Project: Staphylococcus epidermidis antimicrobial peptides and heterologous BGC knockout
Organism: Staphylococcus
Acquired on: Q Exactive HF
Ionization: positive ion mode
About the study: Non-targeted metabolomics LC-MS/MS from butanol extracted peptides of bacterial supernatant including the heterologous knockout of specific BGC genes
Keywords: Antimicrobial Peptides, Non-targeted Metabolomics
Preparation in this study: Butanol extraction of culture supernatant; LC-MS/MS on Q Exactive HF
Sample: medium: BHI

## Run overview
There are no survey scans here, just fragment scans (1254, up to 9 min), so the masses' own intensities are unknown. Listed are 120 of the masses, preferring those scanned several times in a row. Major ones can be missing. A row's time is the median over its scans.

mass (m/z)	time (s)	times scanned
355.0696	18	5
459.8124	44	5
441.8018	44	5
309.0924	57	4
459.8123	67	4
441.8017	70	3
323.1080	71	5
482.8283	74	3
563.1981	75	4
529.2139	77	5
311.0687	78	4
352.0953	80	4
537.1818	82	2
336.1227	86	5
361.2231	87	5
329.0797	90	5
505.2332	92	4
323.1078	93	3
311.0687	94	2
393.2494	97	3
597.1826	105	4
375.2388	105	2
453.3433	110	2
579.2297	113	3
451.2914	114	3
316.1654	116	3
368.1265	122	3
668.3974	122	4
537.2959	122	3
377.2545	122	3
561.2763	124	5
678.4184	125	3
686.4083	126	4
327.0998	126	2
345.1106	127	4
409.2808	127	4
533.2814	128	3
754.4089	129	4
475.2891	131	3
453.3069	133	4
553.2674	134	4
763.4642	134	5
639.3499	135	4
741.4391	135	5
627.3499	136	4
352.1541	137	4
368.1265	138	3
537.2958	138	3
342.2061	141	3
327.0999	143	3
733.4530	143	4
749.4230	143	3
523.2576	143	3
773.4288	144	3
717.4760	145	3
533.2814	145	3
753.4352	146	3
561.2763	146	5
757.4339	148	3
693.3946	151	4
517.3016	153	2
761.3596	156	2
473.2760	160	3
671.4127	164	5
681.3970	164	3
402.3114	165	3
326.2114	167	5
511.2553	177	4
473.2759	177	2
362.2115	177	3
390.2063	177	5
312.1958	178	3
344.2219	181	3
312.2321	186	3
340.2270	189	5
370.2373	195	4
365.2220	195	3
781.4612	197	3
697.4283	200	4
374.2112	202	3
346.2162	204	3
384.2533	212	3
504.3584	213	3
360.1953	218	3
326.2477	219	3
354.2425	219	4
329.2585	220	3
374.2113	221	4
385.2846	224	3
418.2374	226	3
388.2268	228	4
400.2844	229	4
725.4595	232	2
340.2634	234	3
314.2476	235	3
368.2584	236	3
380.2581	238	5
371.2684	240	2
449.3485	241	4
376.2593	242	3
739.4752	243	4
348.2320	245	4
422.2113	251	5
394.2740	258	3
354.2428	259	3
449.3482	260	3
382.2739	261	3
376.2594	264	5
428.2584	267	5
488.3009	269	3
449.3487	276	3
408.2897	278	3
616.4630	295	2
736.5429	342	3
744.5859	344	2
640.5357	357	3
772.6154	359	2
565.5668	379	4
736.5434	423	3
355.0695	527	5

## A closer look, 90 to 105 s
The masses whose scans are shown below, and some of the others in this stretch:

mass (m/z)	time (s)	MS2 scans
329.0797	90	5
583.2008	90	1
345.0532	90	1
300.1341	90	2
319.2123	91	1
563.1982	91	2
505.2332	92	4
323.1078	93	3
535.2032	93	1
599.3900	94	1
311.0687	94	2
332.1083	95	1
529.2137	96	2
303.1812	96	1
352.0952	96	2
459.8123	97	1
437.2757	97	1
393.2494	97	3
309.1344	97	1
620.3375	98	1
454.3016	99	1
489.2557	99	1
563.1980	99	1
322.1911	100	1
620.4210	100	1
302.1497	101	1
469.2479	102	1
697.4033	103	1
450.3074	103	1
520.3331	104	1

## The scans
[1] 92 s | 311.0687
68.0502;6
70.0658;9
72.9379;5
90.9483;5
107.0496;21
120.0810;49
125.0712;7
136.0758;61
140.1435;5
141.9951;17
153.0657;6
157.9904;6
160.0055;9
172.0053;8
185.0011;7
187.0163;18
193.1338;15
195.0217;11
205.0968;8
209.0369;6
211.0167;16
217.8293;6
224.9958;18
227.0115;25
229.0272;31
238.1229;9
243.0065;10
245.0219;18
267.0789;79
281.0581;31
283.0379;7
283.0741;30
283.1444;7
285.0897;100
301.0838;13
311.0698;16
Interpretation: Probably not a sample metabolite as such: iron adduct ion, FeC12H19N2O4+.

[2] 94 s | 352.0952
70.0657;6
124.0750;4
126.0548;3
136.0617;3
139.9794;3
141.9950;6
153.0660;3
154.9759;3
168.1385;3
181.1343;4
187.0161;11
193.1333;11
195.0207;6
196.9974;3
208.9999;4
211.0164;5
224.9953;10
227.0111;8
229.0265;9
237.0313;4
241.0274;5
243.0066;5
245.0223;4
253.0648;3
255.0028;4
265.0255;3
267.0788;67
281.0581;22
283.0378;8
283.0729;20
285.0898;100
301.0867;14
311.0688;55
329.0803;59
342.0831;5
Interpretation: Probably not a sample metabolite as such: iron adduct ion, FeC14H22N3O4+.

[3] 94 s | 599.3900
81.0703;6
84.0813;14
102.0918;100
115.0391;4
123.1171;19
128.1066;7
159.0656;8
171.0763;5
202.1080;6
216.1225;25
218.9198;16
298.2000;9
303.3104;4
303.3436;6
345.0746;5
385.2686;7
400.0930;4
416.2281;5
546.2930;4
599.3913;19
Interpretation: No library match. No confident formula. Fragments with one fitting formula: 159.0656 C7H11O4+, 123.1171 C9H15+, 102.0918 C5H12NO+, 84.0813 C5H10N+, 81.0703 C6H9+.

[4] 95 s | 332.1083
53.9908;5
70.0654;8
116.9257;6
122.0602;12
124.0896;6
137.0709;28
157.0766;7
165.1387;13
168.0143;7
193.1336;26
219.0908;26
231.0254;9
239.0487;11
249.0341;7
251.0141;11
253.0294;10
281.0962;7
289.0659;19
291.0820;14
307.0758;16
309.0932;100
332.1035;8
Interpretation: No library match. No confident formula. Fragments with one fitting formula: 157.0766 C10H9N2+, 137.0709 C7H9N2O+, 122.0602 C7H8NO+, 70.0654 C4H8N+.

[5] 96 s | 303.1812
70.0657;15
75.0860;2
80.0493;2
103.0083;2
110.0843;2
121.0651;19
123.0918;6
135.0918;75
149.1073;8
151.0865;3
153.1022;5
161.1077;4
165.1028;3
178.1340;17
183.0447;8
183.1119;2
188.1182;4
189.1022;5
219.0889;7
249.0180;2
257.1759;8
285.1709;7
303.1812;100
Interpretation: Composition C16H23N4O2+; not identified further.
Fragment ions:
- 303.1812 precursor
- 285.1709 C16H21N4O+ (loss of H2O)
- 257.1759 C15H21N4+ (loss of CH2O2)
- 219.0889 C10H11N4O2+ (loss of C6H12)
- 189.1022 C11H13N2O+ (loss of C5H10N2O)
- 188.1182 C11H14N3+ (loss of C5H9NO2)
- 178.1340 C10H16N3+ (loss of C6H7NO2)
- 161.1077 C10H13N2+ (loss of C6H10N2O2)
- 153.1022 C8H13N2O+ (loss of C8H10N2O)
- 151.0865 C8H11N2O+ (loss of C8H12N2O)
- 149.1073 C9H13N2+ (loss of C7H10N2O2)
- 135.0918 C8H11N2+ (loss of C8H12N2O2)
- 123.0918 C7H11N2+ (loss of C9H12N2O2)
- 121.0651 C8H9O+ (loss of C8H14N4O)
- 70.0657 C4H8N+

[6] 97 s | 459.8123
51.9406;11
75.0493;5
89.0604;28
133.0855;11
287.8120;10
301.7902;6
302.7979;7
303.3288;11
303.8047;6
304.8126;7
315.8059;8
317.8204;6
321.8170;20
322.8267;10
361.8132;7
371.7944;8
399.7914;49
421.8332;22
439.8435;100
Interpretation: Reads as inorganic or metal-containing ion.

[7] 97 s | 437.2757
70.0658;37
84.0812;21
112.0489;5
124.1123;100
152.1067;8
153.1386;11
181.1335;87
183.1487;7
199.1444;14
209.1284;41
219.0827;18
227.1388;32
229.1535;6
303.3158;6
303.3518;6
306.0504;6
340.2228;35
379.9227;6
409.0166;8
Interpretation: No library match. No confident formula. Fragments with one fitting formula: 153.1386 C9H17N2+, 124.1123 C8H14N+, 84.0812 C5H10N+, 70.0658 C4H8N+. Commonly read as 84.0812 (lysine or pipecolate immonium), 70.0658 (proline immonium), though other structures fit.

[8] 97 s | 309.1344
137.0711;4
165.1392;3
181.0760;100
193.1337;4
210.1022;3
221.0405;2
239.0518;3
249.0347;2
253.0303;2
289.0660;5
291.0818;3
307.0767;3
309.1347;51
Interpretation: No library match. Formula candidates: C17H17N4O2+ 0.71. Top candidate: [M+H]+ of C17H16N4O2.

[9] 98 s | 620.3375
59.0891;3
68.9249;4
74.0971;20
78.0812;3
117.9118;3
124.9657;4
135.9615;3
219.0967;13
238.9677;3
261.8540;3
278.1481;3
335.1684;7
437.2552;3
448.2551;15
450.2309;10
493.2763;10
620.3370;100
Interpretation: Ion C27H47N7NaO8+, likely [M+Na]+ of C27H47N7O8; structure open. This ion alone may not settle the call.
Fragment ions:
- 620.3370 precursor
- 493.2763 C21H38N6NaO6+ (loss of C6H9NO2)
- 448.2551 C20H35N5NaO5+ (loss of C7H12N2O3)
- 278.1481 C12H21N3NaO3+
- 74.0971 C4H12N+

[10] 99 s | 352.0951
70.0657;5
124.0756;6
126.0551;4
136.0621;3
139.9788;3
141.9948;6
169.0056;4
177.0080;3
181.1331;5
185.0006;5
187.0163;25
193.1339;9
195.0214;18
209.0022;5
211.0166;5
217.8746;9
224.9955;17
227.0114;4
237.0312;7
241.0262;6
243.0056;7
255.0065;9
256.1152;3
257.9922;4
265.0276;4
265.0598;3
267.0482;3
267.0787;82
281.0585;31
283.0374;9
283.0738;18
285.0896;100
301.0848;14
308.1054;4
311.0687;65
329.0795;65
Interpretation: Probably not a sample metabolite as such: iron adduct ion, FeC14H22N3O4+.

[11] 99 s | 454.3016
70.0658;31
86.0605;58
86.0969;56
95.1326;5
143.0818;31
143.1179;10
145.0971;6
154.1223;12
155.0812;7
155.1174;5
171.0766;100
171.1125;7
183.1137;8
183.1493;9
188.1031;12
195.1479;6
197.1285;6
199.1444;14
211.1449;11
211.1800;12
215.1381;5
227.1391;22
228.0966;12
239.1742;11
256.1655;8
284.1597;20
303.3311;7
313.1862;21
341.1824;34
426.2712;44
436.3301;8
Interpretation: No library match. No confident formula. Mass differences fit C2H4 to 426.2712. Fragments with one fitting formula: 171.0766 C7H11N2O3+, 145.0971 C6H13N2O2+, 143.1179 C7H15N2O+, 143.0818 C6H11N2O2+, 86.0969 C5H12N+, 86.0605 C4H8NO+, 70.0658 C4H8N+. Commonly read as 86.0969 (leucine or isoleucine immonium), 70.0658 (proline immonium), though other structures fit.

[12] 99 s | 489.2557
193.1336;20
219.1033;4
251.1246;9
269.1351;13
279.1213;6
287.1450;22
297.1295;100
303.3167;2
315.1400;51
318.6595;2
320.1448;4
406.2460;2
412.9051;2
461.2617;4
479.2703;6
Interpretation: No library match. Formula candidates: C21H37N4O9+ 0.21.

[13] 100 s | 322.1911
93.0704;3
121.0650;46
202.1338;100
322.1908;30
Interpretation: Tentative composition C20H24N3O+.
Fragment ions:
- 322.1908 precursor
- 202.1338 C12H16N3+ (loss of C8H8O)
- 121.0650 C8H9O+

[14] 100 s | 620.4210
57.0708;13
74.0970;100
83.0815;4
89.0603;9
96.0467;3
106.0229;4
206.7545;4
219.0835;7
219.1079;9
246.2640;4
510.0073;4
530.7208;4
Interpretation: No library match. No confident formula. Fragments with one fitting formula: 89.0603 C4H9O2+, 74.0970 C4H12N+.

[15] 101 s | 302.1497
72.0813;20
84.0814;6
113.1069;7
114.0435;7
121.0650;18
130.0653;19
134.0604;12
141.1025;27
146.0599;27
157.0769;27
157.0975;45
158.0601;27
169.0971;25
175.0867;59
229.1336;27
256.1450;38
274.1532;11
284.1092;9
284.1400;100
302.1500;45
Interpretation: Tentatively CC(C)C1NC(=O)C2CC3(O)c4ccccc4NC3N2C1=O or a related isomer (C16H19N3O3, [M+H]+).
Fragment ions:
- 302.1500 precursor
- 284.1400 C16H18N3O2+ (loss of H2O)
- 256.1450 C15H18N3O+ (loss of CH2O2)
- 229.1336 C14H17N2O+ (loss of C2H3NO2)
- 175.0867 C10H11N2O+ (loss of C6H9NO2)
- 169.0971 C8H13N2O2+ (loss of C8H7NO)
- 158.0601 C10H8NO+ (loss of C6H12N2O2)
- 157.0975 C7H13N2O2+ (loss of C9H7NO)
- 157.0769 C10H9N2+ (loss of C6H11NO3)
- 146.0599 C9H8NO+ (loss of C7H12N2O2)
- 141.1025 C7H13N2O+ (loss of C9H7NO2)
- 134.0604 C8H8NO+ (loss of C8H12N2O2)
- 130.0653 C9H8N+ (loss of C7H12N2O3)
- 121.0650 C8H9O+ (loss of C8H11N3O2)
- 113.1069 C6H13N2+ (loss of C10H7NO3)
- 84.0814 C5H10N+
- 72.0813 C4H10N+

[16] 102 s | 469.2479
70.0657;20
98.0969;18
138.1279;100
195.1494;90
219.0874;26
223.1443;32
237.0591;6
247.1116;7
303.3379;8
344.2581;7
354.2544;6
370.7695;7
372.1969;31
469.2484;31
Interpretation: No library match. No confident formula. Fragments with one fitting formula: 138.1279 C9H16N+, 98.0969 C6H12N+, 70.0657 C4H8N+. Commonly read as 70.0657 (proline immonium), though other structures fit.

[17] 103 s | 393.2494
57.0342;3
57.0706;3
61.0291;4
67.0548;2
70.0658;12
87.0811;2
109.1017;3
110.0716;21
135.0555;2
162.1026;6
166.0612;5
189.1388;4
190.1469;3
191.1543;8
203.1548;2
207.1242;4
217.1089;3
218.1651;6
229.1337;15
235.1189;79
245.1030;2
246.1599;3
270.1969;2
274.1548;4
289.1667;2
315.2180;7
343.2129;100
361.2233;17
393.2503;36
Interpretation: Tentative composition C20H33N4O4+.
Fragment ions:
- 393.2503 precursor
- 361.2233 C19H29N4O3+ (loss of CH4O)
- 343.2129 C19H27N4O2+
- 315.2180 C18H27N4O+ (loss of C2H6O3)
- 274.1548 C15H20N3O2+ (loss of C5H13NO2)
- 235.1189 C11H15N4O2+ (loss of C9H18O2)
- 229.1337 C14H17N2O+ (loss of C6H16N2O3)
- 218.1651 C13H20N3+ (loss of C7H13NO4)
- 207.1242 C10H15N4O+ (loss of C10H18O3)
- 191.1543 C12H19N2+
- 189.1388 C12H17N2+
- 166.0612 C7H8N3O2+
- 162.1026 C9H12N3+
- 110.0716 C5H8N3+
- 70.0658 C4H8N+

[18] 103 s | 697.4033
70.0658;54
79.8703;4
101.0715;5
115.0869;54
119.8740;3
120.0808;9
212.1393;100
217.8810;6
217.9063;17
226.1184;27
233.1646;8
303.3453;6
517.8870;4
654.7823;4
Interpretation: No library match. Formula candidates: C37H58N2NaO9+ 0.12. Fragments with one fitting formula: 120.0808 C8H10N+, 115.0869 C5H11N2O+, 70.0658 C4H8N+. Commonly read as 70.0658 (proline immonium), though other structures fit.

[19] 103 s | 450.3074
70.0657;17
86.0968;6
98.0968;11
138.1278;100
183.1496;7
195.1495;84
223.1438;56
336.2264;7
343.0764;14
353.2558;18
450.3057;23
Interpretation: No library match. No confident formula. Fragments with one fitting formula: 138.1278 C9H16N+, 98.0968 C6H12N+, 86.0968 C5H12N+, 70.0657 C4H8N+. Commonly read as 70.0657 (proline immonium), though other structures fit.

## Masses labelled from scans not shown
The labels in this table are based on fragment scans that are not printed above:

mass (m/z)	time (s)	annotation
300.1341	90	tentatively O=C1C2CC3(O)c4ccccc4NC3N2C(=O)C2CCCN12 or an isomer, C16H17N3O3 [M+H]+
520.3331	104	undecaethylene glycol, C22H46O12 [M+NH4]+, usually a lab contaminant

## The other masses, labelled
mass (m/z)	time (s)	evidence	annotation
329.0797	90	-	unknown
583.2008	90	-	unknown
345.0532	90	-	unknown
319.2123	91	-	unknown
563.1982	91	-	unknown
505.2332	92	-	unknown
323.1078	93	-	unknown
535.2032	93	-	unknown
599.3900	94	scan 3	unknown
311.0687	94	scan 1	probably an iron adduct ion
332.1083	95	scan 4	unknown
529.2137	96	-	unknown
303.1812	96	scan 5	C16H23N4O2+
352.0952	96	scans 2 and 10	probably an iron adduct ion
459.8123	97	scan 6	probably an inorganic or metal-containing ion
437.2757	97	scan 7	unknown
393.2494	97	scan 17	tentatively C20H33N4O4+
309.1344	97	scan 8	unknown
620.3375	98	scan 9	probably C27H47N7O8 [M+Na]+
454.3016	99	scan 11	unknown
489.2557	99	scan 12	unknown
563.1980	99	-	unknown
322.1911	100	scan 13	tentatively C20H24N3O+
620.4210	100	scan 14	unknown
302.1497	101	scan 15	tentatively CC(C)C1NC(=O)C2CC3(O)c4ccccc4NC3N2C1=O or an isomer, C16H19N3O3 [M+H]+
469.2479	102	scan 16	unknown
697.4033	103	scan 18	unknown
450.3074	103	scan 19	unknown